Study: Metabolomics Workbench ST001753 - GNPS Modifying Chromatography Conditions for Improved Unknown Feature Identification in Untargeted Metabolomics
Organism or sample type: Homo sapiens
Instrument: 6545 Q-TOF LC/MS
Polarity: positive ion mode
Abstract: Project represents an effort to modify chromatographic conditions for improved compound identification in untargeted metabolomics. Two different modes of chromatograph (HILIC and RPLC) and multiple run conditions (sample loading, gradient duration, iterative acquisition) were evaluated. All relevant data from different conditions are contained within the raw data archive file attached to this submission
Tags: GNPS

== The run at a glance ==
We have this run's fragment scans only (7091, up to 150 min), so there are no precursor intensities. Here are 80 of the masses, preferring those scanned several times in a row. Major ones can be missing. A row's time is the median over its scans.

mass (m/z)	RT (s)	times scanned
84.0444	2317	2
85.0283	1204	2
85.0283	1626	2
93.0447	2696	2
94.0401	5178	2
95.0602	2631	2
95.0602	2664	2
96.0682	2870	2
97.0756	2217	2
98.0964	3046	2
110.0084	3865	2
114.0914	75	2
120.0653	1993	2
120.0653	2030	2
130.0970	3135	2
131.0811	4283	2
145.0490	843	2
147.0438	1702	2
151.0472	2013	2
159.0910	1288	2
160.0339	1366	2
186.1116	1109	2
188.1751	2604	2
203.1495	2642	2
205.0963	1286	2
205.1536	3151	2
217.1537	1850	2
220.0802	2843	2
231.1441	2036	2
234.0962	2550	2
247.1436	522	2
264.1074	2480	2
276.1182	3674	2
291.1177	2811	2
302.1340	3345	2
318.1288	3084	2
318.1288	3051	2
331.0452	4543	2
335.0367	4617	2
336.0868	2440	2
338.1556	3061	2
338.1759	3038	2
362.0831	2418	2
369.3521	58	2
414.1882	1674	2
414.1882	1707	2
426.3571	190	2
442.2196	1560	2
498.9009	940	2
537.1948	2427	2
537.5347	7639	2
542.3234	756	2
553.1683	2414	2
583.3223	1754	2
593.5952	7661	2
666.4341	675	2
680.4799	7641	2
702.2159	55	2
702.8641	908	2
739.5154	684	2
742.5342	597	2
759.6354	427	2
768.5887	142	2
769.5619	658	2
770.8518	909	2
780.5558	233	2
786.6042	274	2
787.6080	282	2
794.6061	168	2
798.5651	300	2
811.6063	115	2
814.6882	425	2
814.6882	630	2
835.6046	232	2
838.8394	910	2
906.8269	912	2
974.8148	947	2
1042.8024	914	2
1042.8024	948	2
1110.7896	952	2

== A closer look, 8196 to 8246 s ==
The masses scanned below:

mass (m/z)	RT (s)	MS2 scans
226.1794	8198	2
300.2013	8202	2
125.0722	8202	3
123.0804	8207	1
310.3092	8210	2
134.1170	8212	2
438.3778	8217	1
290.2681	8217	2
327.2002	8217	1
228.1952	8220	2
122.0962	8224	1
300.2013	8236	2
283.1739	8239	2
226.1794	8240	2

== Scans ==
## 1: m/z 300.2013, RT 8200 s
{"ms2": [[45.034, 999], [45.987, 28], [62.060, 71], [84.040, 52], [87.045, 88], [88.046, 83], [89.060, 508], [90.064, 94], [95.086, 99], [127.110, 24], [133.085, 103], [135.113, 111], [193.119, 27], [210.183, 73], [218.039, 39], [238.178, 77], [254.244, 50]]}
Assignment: Likely Hexaethylene glycol, OCCOCCOCCOCCOCCOCCO (C12H26O7, [M+NH4]+). Estimated probability 0.86.
Ranked candidates for C12H26O7 [M+NH4]+: 0.86 Hexaethylene glycol, OCCOCCOCCOCCOCCOCCO | 0.14 not listed
Fragment ions: 45.034 = C2H5O+ | 87.045 = C4H7O2+ | 89.060 = C4H9O2+ (*CCOCCO) | 95.086 = C7H11+ | 133.085 = C6H13O3+ (*CCOCCOCCO)

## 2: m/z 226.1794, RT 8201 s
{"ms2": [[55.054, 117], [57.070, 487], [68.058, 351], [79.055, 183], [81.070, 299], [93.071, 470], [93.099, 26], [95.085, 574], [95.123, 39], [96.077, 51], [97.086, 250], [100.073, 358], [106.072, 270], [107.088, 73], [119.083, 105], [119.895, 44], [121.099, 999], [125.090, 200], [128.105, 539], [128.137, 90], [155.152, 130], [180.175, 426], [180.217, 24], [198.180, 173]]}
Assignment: Ion formula C13H24NO2+; adduct and structure open. Much of the strong signal is not assigned to this ion.

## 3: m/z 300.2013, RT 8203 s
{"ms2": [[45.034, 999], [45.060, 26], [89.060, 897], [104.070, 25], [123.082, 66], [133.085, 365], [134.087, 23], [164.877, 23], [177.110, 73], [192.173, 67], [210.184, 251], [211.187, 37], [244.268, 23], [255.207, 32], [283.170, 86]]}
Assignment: Likely Hexaethylene glycol, OCCOCCOCCOCCOCCOCCO (C12H26O7, [M+NH4]+). Estimated probability 0.89.
Ranked candidates for C12H26O7 [M+NH4]+: 0.89 Hexaethylene glycol, OCCOCCOCCOCCOCCOCCO | 0.11 not listed
Fragment ions: 45.034 = C2H5O+ | 89.060 = C4H9O2+ (*CCOCCO) | 133.085 = C6H13O3+ (*CCOCCOCCO)

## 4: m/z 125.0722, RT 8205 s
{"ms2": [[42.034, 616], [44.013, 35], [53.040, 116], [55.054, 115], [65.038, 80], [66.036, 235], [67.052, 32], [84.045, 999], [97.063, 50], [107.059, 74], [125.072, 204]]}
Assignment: Tentative composition C6H9N2O+. Estimated probability 0.88.
Fragment ions: 42.034 = C2H4N+ | 53.040 = C4H5+ | 55.054 = C4H7+ | 65.038 = C5H5+ | 84.045 = C4H6NO+ | 107.059 = C6H7N2+ | 125.072 = precursor

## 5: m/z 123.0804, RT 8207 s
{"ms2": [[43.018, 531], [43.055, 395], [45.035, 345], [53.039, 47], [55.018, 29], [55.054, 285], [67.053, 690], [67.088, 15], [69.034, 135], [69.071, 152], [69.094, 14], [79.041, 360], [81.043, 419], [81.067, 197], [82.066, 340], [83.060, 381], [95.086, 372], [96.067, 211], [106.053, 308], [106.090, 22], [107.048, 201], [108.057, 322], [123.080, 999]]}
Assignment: Neutral losses: NH3 to 106.053, CO to 95.086, C6H6 to 45.035. Small ions: 95.086 C7H11+, 82.066 C5H8N+, 55.054 C4H7+, 53.039 C4H5+, 45.035 C2H5O+, 43.055 C3H7+, 43.018 C2H3O+. No confident formula. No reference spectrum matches.

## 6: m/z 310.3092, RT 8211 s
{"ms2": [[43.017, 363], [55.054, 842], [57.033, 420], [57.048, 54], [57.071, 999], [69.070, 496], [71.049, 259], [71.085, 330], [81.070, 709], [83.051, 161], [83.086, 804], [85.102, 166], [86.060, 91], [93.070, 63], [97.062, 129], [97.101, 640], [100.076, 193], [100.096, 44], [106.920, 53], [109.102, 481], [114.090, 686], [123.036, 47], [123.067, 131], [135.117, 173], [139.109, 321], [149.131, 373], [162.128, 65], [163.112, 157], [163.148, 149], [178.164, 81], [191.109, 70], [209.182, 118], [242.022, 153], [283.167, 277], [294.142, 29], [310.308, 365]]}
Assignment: C20H40NO+; most likely C20H39NO as [M+H]+. No structure assigned. Estimated probability 0.75.
Fragment ions: 43.017 = C2H3O+ | 55.054 = C4H7+ | 57.033 = C3H5O+ | 57.071 = C4H9+ | 69.070 = C5H9+ | 71.049 = C4H7O+ | 71.085 = C5H11+ | 81.070 = C6H9+ | 83.086 = C6H11+ | 85.102 = C6H13+ | 86.060 = C4H8NO+ | 93.070 = C7H9+ | 97.101 = C7H13+ | 100.076 = C5H10NO+ | 109.102 = C8H13+ | 135.117 = C10H15+ | 163.148 = C12H19+ | 310.308 = precursor

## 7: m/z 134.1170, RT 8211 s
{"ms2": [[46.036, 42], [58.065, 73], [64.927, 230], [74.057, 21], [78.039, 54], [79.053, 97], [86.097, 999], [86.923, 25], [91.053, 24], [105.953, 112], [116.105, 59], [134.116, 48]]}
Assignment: C6H16NO2+; most likely C6H15NO2 as [M+H]+. No structure assigned. This scan alone may not settle the call. Estimated probability 0.89.
Fragment ions: 58.065 = C3H8N+ | 86.097 = C5H12N+ | 134.116 = precursor

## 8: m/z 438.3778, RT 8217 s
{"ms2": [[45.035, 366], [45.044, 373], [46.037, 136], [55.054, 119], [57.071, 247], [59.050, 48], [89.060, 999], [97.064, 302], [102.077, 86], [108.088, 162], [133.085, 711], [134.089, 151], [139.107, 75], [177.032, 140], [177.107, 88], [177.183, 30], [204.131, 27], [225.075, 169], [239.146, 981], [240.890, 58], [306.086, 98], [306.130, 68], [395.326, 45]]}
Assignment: C23H52NO6+; most likely C23H48O6 as [M+NH4]+. No structure assigned.

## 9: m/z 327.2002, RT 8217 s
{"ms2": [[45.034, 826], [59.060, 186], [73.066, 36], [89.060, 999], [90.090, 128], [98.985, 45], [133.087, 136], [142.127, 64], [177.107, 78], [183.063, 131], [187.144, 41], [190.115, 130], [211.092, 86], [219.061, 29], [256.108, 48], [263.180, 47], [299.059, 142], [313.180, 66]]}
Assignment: Tentative composition C14H31O8+. This ion alone may not settle the call. Estimated probability 0.81.
Fragment ions: 45.034 = C2H5O+ | 89.060 = C4H9O2+ | 133.087 = C6H13O3+

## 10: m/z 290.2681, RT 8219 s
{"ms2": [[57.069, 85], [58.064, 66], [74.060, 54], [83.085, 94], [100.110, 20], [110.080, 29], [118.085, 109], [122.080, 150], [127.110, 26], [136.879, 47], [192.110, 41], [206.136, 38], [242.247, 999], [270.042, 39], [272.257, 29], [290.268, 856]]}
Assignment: [M+H]+ of C16H35NO3; a weak lead is N,N-bis(2-hydroxyethyl)dodecan-1-amine oxide, CCCCCCCCCCCC[N+]([O-])(CCO)CCO or something close to it. Estimated probability 0.50.
Ranked candidates for C16H35NO3 [M+H]+: 0.35 N,N-bis(2-hydroxyethyl)dodecan-1-amine oxide, CCCCCCCCCCCC[N+]([O-])(CCO)CCO | 0.65 not listed
Fragment ions: 57.069 = C4H9+ | 58.064 = C3H8N+ | 74.060 = C3H8NO+ | 83.085 = C6H11+ | 118.085 = C5H12NO2+ | 122.080 = C4H12NO3+ | 242.247 = C15H32NO+ | 290.268 = precursor

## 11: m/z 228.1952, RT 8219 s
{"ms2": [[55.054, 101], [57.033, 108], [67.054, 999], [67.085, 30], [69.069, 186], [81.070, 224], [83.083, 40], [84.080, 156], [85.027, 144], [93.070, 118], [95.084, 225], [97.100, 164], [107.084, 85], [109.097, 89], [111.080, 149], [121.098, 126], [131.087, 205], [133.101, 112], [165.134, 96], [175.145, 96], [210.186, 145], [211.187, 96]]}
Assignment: [M+H]+ of C13H25NO2; a weak lead is 13-aminotridec-7-enoic acid, NCCCCCC=CCCCCCC(=O)O or something close to it. Estimated probability 0.57.
Fragment ions: 55.054 = C4H7+ | 57.033 = C3H5O+ | 67.054 = C5H7+ | 69.069 = C5H9+ | 81.070 = C6H9+ | 84.080 = C5H10N+ | 85.027 = C4H5O2+ | 93.070 = C7H9+ | 97.100 = C7H13+ | 111.080 = C7H11O+ | 133.101 = C10H13+ | 210.186 = C13H24NO+

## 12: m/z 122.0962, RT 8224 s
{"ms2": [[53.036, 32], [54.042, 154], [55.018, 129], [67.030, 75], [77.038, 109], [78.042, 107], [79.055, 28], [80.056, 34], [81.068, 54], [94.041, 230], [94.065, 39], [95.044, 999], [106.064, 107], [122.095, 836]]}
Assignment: C8H12N+; most likely C8H11N as [M+H]+. No structure assigned.

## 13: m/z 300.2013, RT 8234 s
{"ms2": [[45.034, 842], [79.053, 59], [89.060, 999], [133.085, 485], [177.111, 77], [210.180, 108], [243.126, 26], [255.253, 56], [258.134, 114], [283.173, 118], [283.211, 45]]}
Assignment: Likely Hexaethylene glycol, OCCOCCOCCOCCOCCOCCO (C12H26O7, [M+NH4]+). Estimated probability 0.90.
Ranked candidates for C12H26O7 [M+NH4]+: 0.90 Hexaethylene glycol, OCCOCCOCCOCCOCCOCCO | 0.10 not listed
Fragment ions: 45.034 = C2H5O+ | 89.060 = C4H9O2+ (*CCOCCO) | 133.085 = C6H13O3+ (*CCOCCOCCO)

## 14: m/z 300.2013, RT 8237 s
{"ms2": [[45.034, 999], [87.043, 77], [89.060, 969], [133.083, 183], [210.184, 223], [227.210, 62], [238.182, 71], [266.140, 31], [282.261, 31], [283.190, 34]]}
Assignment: Likely Hexaethylene glycol, OCCOCCOCCOCCOCCOCCO (C12H26O7, [M+NH4]+). Estimated probability 0.89.
Ranked candidates for C12H26O7 [M+NH4]+: 0.89 Hexaethylene glycol, OCCOCCOCCOCCOCCOCCO | 0.11 not listed
Fragment ions: 45.034 = C2H5O+ | 87.043 = C4H7O2+ | 89.060 = C4H9O2+ (*CCOCCO)

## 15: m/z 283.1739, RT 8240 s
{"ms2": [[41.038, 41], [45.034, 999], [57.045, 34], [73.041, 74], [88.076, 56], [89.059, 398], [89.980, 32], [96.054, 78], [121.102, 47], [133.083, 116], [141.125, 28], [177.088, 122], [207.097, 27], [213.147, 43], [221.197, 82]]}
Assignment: [M+H]+ of C12H26O7; best candidate, uncertain: Hexaethylene glycol, OCCOCCOCCOCCOCCOCCO. This ion alone may not settle the call. Estimated probability 0.52.
Fragment ions: 41.038 = C3H5+ | 45.034 = C2H5O+ | 89.059 = C4H9O2+ | 121.102 = C9H13+

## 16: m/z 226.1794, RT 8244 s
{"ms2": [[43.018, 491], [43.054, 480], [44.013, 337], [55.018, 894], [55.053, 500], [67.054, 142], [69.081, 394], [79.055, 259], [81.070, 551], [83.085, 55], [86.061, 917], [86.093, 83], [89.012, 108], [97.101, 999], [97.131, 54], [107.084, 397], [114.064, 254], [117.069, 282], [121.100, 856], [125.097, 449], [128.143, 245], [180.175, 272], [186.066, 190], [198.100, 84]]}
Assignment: C13H24NO2+; most likely C13H23NO2 as [M+H]+. No structure assigned. Estimated probability 0.93.
Fragment ions: 43.018 = C2H3O+ | 43.054 = C3H7+ | 44.013 = CH2NO+ | 55.018 = C3H3O+ | 55.053 = C4H7+ | 67.054 = C5H7+ | 79.055 = C6H7+ | 81.070 = C6H9+ | 83.085 = C6H11+ | 97.101 = C7H13+ | 117.069 = C9H9+ | 125.097 = C8H13O+ | 128.143 = C8H18N+ | 180.175 = C12H22N+

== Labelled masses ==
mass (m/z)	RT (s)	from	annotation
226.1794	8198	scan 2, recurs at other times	probably C13H24NO2+ (the spectrum may be mixed) (perhaps background, or a peak's tail)
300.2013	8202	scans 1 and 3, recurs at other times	likely Hexaethylene glycol, C12H26O7 [M+NH4]+, usually a lab contaminant (perhaps background, or a peak's tail)
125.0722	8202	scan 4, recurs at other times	tentatively C6H9N2O+ (perhaps background, or a peak's tail)
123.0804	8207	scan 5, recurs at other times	unknown (perhaps background, or a peak's tail)
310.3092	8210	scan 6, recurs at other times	probably C20H39NO [M+H]+ (perhaps background, or a peak's tail)
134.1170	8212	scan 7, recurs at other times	probably C6H15NO2 [M+H]+ (perhaps background, or a peak's tail)
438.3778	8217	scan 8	probably C23H48O6 [M+NH4]+
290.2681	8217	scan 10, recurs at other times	tentatively N,N-bis(2-hydroxyethyl)dodecan-1-amine oxide or an isomer, C16H35NO3 [M+H]+, usually a lab contaminant (perhaps background, or a peak's tail)
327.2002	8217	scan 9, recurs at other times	tentatively C14H31O8+ (perhaps background, or a peak's tail)
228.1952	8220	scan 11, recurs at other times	tentatively 13-aminotridec-7-enoic acid or an isomer, C13H25NO2 [M+H]+ (perhaps background, or a peak's tail)
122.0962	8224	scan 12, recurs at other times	probably C8H11N [M+H]+ (perhaps background, or a peak's tail)
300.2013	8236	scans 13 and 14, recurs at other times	likely Hexaethylene glycol, C12H26O7 [M+NH4]+, usually a lab contaminant (perhaps background, or a peak's tail)
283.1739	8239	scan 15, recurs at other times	tentatively Hexaethylene glycol, C12H26O7 [M+H]+, usually a lab contaminant (perhaps background, or a peak's tail)
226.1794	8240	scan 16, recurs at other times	probably C13H23NO2 [M+H]+ (perhaps background, or a peak's tail)